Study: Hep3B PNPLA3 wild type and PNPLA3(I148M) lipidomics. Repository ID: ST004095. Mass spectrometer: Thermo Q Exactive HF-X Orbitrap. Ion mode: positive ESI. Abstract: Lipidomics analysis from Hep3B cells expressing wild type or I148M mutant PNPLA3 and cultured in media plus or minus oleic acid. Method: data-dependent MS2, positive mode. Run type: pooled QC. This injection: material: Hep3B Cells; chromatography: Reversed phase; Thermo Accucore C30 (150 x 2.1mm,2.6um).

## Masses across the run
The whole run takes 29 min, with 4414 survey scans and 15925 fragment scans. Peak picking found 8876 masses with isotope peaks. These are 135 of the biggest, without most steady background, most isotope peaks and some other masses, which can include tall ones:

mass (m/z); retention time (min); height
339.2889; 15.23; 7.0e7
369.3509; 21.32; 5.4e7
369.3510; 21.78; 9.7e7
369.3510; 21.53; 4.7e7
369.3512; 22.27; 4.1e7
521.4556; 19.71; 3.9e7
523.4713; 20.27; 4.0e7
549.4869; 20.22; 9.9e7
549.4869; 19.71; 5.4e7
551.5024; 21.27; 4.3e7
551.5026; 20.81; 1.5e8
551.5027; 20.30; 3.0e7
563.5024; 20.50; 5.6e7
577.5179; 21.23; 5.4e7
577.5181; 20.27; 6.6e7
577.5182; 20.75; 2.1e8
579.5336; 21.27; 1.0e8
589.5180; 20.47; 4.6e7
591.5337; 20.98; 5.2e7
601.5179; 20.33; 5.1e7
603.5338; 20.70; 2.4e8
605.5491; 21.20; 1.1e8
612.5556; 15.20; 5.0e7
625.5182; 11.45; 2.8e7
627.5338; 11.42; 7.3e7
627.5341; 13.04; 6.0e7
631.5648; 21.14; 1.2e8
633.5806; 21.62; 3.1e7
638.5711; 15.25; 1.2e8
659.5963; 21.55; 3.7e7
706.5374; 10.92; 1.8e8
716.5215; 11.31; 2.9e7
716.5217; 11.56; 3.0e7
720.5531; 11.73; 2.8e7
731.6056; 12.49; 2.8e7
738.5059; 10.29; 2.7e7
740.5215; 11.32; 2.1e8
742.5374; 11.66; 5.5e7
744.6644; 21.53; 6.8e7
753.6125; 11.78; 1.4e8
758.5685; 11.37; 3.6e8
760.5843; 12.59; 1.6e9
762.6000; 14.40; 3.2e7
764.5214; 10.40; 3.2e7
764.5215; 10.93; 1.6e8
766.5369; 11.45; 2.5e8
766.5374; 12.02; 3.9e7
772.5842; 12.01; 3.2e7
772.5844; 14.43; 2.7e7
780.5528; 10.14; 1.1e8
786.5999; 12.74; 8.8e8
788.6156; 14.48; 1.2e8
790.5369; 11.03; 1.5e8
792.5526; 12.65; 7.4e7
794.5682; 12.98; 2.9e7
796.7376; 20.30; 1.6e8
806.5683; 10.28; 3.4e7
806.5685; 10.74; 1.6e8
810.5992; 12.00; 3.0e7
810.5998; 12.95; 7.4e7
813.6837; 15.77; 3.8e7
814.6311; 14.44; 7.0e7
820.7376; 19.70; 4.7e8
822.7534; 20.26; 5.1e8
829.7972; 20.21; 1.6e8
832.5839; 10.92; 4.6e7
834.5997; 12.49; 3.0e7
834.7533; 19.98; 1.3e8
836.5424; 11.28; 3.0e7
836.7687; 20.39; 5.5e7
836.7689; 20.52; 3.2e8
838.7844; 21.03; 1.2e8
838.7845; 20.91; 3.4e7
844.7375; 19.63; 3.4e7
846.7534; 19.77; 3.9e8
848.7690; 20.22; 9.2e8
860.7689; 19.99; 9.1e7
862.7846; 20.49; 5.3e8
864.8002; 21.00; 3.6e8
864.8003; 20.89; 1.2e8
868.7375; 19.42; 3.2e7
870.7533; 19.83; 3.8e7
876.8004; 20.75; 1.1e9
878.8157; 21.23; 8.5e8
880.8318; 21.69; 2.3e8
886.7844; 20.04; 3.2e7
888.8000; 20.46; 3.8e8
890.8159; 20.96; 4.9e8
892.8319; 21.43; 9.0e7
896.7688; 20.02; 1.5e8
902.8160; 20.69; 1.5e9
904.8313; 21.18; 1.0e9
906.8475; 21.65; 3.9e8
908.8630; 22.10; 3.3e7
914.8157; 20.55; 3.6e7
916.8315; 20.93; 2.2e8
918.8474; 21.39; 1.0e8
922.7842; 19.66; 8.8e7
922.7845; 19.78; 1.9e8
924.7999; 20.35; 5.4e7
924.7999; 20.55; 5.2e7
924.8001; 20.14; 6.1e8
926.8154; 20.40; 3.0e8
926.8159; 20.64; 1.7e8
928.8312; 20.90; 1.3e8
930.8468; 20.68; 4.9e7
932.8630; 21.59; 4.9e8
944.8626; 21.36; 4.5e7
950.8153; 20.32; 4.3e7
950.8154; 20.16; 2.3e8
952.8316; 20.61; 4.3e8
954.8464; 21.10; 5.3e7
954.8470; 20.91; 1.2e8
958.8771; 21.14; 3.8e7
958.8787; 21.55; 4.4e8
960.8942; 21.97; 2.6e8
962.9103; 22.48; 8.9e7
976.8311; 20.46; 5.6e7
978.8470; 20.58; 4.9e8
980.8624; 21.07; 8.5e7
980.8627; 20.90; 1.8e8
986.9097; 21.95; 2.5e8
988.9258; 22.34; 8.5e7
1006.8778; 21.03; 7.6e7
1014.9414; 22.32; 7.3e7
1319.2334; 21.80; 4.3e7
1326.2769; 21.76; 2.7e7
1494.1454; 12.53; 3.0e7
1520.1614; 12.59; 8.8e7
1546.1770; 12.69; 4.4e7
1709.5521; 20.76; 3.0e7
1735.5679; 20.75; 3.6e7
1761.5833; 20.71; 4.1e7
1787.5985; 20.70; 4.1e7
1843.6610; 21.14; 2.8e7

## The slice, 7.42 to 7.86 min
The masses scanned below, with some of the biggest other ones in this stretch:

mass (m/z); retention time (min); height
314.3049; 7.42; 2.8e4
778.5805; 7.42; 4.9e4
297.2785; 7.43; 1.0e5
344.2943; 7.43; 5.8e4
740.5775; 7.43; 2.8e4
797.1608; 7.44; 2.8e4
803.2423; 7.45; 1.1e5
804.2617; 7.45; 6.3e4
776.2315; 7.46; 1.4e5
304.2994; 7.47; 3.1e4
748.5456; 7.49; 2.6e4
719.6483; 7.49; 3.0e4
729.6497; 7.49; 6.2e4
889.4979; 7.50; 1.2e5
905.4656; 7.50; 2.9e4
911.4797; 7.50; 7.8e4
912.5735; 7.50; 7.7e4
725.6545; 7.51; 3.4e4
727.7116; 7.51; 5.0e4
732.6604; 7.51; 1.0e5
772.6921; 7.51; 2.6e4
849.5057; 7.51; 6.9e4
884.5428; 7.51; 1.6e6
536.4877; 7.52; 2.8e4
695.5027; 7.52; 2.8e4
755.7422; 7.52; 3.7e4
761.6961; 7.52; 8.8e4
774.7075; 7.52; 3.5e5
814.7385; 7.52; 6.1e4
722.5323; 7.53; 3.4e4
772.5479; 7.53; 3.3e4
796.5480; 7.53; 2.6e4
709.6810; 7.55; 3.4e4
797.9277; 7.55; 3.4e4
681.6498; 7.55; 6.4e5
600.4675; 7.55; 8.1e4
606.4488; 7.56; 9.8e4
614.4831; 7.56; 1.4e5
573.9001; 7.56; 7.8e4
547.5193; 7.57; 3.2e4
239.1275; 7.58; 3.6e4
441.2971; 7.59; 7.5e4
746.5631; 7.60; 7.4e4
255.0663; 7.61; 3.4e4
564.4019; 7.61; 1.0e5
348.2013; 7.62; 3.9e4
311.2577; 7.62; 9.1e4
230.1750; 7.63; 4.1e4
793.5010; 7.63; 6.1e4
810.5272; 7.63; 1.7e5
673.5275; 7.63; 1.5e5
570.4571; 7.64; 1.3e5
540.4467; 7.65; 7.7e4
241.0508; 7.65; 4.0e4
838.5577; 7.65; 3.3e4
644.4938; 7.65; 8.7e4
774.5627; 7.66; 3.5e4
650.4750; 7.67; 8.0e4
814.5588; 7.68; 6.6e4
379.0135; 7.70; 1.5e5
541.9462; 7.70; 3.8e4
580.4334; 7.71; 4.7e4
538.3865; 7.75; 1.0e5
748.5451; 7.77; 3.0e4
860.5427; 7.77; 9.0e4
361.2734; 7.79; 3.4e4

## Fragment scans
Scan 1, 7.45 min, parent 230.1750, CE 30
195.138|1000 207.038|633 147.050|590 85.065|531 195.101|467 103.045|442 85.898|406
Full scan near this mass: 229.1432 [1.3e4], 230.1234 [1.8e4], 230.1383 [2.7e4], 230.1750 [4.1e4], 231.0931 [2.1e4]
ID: Best ion formula, uncertain: C12H24NO3+. Some main peaks are unassigned, so the spectrum may be mixed. The spectrum may be mixed.

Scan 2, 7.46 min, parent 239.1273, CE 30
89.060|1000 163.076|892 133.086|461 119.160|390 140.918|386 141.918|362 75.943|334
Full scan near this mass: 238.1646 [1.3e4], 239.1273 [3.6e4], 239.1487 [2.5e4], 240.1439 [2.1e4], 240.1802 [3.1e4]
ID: Best ion formula, uncertain: C13H19O4+. This spectrum alone may not be enough to confirm it. The spectrum may be mixed.
Peaks: 89.060 C4H9O2+ (loss of C9H10O2); 133.086 C6H13O3+ (loss of C7H6O); 163.076 C10H11O2+ (loss of C3H8O2)

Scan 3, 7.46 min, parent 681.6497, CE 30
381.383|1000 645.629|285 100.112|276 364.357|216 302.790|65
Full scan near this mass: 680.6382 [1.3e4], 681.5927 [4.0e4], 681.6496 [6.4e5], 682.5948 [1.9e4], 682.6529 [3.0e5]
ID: The ion is C42H85N2O4+.

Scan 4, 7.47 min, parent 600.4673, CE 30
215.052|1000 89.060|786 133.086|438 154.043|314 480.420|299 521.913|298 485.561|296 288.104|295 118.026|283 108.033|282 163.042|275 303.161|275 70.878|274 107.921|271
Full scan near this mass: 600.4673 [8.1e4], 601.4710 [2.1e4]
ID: The ion is C30H66NO10+. Some main peaks are unassigned, so the spectrum may be mixed.

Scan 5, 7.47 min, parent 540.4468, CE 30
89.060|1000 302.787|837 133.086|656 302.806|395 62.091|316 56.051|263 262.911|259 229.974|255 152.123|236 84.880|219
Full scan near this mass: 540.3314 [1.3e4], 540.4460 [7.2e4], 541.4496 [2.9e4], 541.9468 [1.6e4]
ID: Unknown.

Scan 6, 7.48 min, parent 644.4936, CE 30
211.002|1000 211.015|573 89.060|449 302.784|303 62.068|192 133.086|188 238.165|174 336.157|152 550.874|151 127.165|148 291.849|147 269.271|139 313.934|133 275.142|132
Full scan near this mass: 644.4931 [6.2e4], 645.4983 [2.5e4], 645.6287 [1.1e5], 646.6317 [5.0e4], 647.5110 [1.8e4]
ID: Unassigned.

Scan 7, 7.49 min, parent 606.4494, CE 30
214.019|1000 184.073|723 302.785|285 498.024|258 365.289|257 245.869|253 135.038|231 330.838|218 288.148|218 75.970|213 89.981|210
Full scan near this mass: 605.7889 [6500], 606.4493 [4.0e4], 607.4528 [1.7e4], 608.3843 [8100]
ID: Best ion formula, uncertain: C32H65NO7P+. This scan alone may not settle the call.

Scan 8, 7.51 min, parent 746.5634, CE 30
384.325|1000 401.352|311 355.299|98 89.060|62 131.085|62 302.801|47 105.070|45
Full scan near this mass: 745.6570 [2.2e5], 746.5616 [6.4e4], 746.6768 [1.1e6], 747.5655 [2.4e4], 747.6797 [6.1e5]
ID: Unknown. The spectrum may be mixed.

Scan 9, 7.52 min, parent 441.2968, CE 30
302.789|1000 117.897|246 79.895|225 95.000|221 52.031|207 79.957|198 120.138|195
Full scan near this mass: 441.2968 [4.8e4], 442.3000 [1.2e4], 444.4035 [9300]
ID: Best ion formula, uncertain: C26H42NaO4+. Another ion of the same compound would help confirm this. Some main peaks are unassigned, so the spectrum may be mixed.

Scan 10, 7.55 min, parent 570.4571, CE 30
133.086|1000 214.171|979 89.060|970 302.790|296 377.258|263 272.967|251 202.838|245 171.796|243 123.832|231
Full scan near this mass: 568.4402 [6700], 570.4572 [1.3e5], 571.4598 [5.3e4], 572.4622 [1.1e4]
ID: No confident match or formula.

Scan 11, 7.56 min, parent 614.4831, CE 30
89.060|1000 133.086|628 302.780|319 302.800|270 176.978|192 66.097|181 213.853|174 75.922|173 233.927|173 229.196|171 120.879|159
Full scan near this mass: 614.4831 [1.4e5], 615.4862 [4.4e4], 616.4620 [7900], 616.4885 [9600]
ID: Best ion formula, uncertain: C31H68NO10+.
Possible structures for C31H64O10 [M+NH4]+ (probability): CCCCCCCCCCCCCOCCOCCOCCOCCOCCOCCOCCOCCOCCO: 16%; none of these: 84%
Peaks: 89.060 C4H9O2+; 133.086 C6H13O3+; 229.196 C17H25+

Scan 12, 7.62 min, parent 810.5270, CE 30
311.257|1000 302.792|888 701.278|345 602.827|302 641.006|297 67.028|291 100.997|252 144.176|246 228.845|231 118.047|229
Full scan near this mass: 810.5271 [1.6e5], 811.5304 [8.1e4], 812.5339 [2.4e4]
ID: Best ion formula, uncertain: C44H77NO10P+. Some main peaks are unassigned, so the spectrum may be mixed.

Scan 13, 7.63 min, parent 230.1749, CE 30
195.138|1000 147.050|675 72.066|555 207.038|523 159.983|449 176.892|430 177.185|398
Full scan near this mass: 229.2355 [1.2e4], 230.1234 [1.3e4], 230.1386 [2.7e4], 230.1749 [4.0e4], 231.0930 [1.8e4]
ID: Best ion formula, uncertain: C12H24NO3+. The spectrum may be mixed.

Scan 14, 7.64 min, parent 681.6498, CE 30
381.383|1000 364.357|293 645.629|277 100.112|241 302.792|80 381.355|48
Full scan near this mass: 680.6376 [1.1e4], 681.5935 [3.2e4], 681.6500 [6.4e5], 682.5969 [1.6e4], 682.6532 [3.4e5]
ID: The ion is C42H85N2O4+.

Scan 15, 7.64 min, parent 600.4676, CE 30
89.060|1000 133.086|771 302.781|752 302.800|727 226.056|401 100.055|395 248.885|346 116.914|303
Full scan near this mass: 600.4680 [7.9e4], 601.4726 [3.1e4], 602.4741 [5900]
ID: The ion is C30H66NO10+. Some main peaks are unassigned, so the spectrum may be mixed.

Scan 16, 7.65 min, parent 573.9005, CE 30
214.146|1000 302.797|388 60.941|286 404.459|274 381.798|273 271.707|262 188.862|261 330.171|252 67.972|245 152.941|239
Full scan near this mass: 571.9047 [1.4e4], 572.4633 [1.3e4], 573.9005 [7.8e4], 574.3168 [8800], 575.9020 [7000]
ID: Reads as inorganic or metal-containing ion.

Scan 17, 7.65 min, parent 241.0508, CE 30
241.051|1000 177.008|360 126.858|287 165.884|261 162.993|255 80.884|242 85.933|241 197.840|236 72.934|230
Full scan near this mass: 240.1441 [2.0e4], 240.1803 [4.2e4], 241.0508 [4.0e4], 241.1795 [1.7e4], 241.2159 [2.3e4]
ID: Reads as inorganic or metal-containing ion. The spectrum may be mixed.

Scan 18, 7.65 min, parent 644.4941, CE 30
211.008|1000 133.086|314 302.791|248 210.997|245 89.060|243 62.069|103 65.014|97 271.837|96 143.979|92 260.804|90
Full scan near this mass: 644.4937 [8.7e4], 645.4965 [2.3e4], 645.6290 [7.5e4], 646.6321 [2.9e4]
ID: Tentatively CCCCCCCCCCCCOCCOCCOCCOCCOCCOCCOCCOCCOCCOCCO or a related isomer (C32H66O11, [M+NH4]+).
Peaks: 89.060 C4H9O2+; 133.086 C6H13O3+; 211.008 C5H7O9+

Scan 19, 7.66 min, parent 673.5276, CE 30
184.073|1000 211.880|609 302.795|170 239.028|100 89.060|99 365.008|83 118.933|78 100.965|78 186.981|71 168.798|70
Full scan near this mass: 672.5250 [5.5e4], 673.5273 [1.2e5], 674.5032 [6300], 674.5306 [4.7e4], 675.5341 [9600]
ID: Level 3: SM 32:2;O2 | C37H73N2O6P | [M+H]+.
Peaks: 184.073 C5H15NO4P+

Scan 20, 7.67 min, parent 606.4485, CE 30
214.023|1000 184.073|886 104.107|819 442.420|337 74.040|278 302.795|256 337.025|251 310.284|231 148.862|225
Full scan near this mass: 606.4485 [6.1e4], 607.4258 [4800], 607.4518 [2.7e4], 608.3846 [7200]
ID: A weak lead: LPC 24:1, C32H64NO7P, [M+H]+.
Peaks: 104.107 C5H14NO+; 184.073 C5H15NO4P+

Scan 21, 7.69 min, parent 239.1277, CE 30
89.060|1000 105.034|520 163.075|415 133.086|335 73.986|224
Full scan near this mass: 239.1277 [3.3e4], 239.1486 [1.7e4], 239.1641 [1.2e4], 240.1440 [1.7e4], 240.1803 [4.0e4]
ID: Best ion formula, uncertain: C13H19O4+. The spectrum may be mixed.
Peaks: 89.060 C4H9O2+ (loss of C9H10O2); 105.034 C7H5O+ (loss of C6H14O3); 133.086 C6H13O3+ (loss of C7H6O)

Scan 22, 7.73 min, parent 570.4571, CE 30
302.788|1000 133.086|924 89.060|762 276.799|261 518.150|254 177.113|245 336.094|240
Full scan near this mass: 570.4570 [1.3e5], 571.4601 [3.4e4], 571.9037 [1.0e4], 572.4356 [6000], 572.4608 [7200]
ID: Best ion formula, uncertain: C29H64NO9+. This spectrum alone may not be enough to confirm it.
Peaks: 89.060 C4H9O2+; 133.086 C6H13O3+; 177.113 C8H17O4+

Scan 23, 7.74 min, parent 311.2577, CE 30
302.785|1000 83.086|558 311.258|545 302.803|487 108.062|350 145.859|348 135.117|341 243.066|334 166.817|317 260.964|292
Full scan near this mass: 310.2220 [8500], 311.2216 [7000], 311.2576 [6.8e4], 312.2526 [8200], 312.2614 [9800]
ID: Best ion formula, uncertain: C19H35O3+. Some main peaks are unassigned, so the spectrum may be mixed.

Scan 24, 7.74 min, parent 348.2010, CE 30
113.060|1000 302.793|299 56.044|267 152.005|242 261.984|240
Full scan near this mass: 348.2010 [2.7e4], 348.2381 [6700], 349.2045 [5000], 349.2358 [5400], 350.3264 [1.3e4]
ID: Best ion formula, uncertain: C16H30NO7+. Some main peaks are unassigned, so the spectrum may be mixed.

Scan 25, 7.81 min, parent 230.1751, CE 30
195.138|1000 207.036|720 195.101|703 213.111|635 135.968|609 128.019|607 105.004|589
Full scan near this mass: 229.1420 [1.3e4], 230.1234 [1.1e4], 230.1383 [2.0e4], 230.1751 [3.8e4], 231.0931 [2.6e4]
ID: Best ion formula, uncertain: C12H24NO3+. This scan alone may not settle the call. Some main peaks are unassigned, so the spectrum may be mixed. The spectrum may be mixed.

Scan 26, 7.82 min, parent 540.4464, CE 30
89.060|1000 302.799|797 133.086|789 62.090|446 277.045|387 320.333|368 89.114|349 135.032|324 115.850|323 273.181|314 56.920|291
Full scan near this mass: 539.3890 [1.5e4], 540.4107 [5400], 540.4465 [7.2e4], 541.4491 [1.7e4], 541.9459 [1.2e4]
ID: Best ion formula, uncertain: C28H62NO8+. Some main peaks are unassigned, so the spectrum may be mixed.

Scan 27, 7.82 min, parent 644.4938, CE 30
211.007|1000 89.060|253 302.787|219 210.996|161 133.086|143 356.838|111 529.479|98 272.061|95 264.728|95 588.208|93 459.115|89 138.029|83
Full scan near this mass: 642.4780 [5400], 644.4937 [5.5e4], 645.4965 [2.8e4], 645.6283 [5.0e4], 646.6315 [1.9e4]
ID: Unassigned.

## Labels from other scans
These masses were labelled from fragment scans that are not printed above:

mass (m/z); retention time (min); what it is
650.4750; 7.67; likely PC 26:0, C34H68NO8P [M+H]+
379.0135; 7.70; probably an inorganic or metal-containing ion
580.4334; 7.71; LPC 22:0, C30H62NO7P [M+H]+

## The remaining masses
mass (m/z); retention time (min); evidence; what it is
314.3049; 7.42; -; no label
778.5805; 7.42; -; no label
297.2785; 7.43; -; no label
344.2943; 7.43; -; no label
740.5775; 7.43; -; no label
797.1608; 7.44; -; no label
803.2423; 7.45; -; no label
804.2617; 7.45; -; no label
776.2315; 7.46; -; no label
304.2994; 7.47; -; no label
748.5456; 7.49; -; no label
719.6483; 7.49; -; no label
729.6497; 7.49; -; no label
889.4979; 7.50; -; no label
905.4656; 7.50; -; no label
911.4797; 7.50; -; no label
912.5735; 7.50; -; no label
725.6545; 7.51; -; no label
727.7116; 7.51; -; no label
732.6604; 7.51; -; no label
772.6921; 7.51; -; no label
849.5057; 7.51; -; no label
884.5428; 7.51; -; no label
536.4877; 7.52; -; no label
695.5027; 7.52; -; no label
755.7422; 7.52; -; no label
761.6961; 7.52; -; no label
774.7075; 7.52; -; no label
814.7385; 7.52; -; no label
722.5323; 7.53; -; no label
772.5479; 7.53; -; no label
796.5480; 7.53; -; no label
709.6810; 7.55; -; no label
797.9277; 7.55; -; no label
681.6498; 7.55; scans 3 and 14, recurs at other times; probably C42H85N2O4+ (perhaps background, or a peak's tail)
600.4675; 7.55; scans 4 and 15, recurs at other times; probably C30H66NO10+ (the spectrum may be mixed) (perhaps background, or a peak's tail)
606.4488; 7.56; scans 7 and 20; tentatively LPC 24:1, C32H64NO7P [M+H]+
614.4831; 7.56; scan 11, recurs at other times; tentatively C31H68NO10+ (perhaps background, or a peak's tail)
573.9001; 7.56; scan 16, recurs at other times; probably an inorganic or metal-containing ion (perhaps background, or a peak's tail)
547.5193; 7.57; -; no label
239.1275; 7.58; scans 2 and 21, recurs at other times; tentatively C13H19O4+ (the spectrum may be mixed) (perhaps background, or a peak's tail)
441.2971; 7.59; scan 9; tentatively C26H42NaO4+ (the spectrum may be mixed)
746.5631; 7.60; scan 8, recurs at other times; no label (perhaps background, or a peak's tail)
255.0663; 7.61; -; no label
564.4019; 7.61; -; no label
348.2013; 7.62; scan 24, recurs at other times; tentatively C16H30NO7+ (the spectrum may be mixed) (perhaps background, or a peak's tail)
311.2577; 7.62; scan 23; tentatively C19H35O3+ (the spectrum may be mixed)
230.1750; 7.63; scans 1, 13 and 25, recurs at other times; tentatively C12H24NO3+ (the spectrum may be mixed) (perhaps background, or a peak's tail)
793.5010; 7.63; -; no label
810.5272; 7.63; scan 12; tentatively C44H77NO10P+ (the spectrum may be mixed)
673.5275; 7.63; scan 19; SM 32:2;O2, C37H73N2O6P [M+H]+
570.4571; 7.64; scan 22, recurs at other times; tentatively C29H64NO9+ (perhaps background, or a peak's tail)
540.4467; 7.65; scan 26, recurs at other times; tentatively C28H62NO8+ (the spectrum may be mixed) (perhaps background, or a peak's tail)
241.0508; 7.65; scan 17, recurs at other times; probably an inorganic or metal-containing ion (perhaps background, or a peak's tail)
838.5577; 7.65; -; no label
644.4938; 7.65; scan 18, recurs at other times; tentatively CCCCCCCCCCCCOCCOCCOCCOCCOCCOCCOCCOCCOCCOCCO or an isomer, C32H66O11 [M+NH4]+, usually a lab contaminant (perhaps background, or a peak's tail)
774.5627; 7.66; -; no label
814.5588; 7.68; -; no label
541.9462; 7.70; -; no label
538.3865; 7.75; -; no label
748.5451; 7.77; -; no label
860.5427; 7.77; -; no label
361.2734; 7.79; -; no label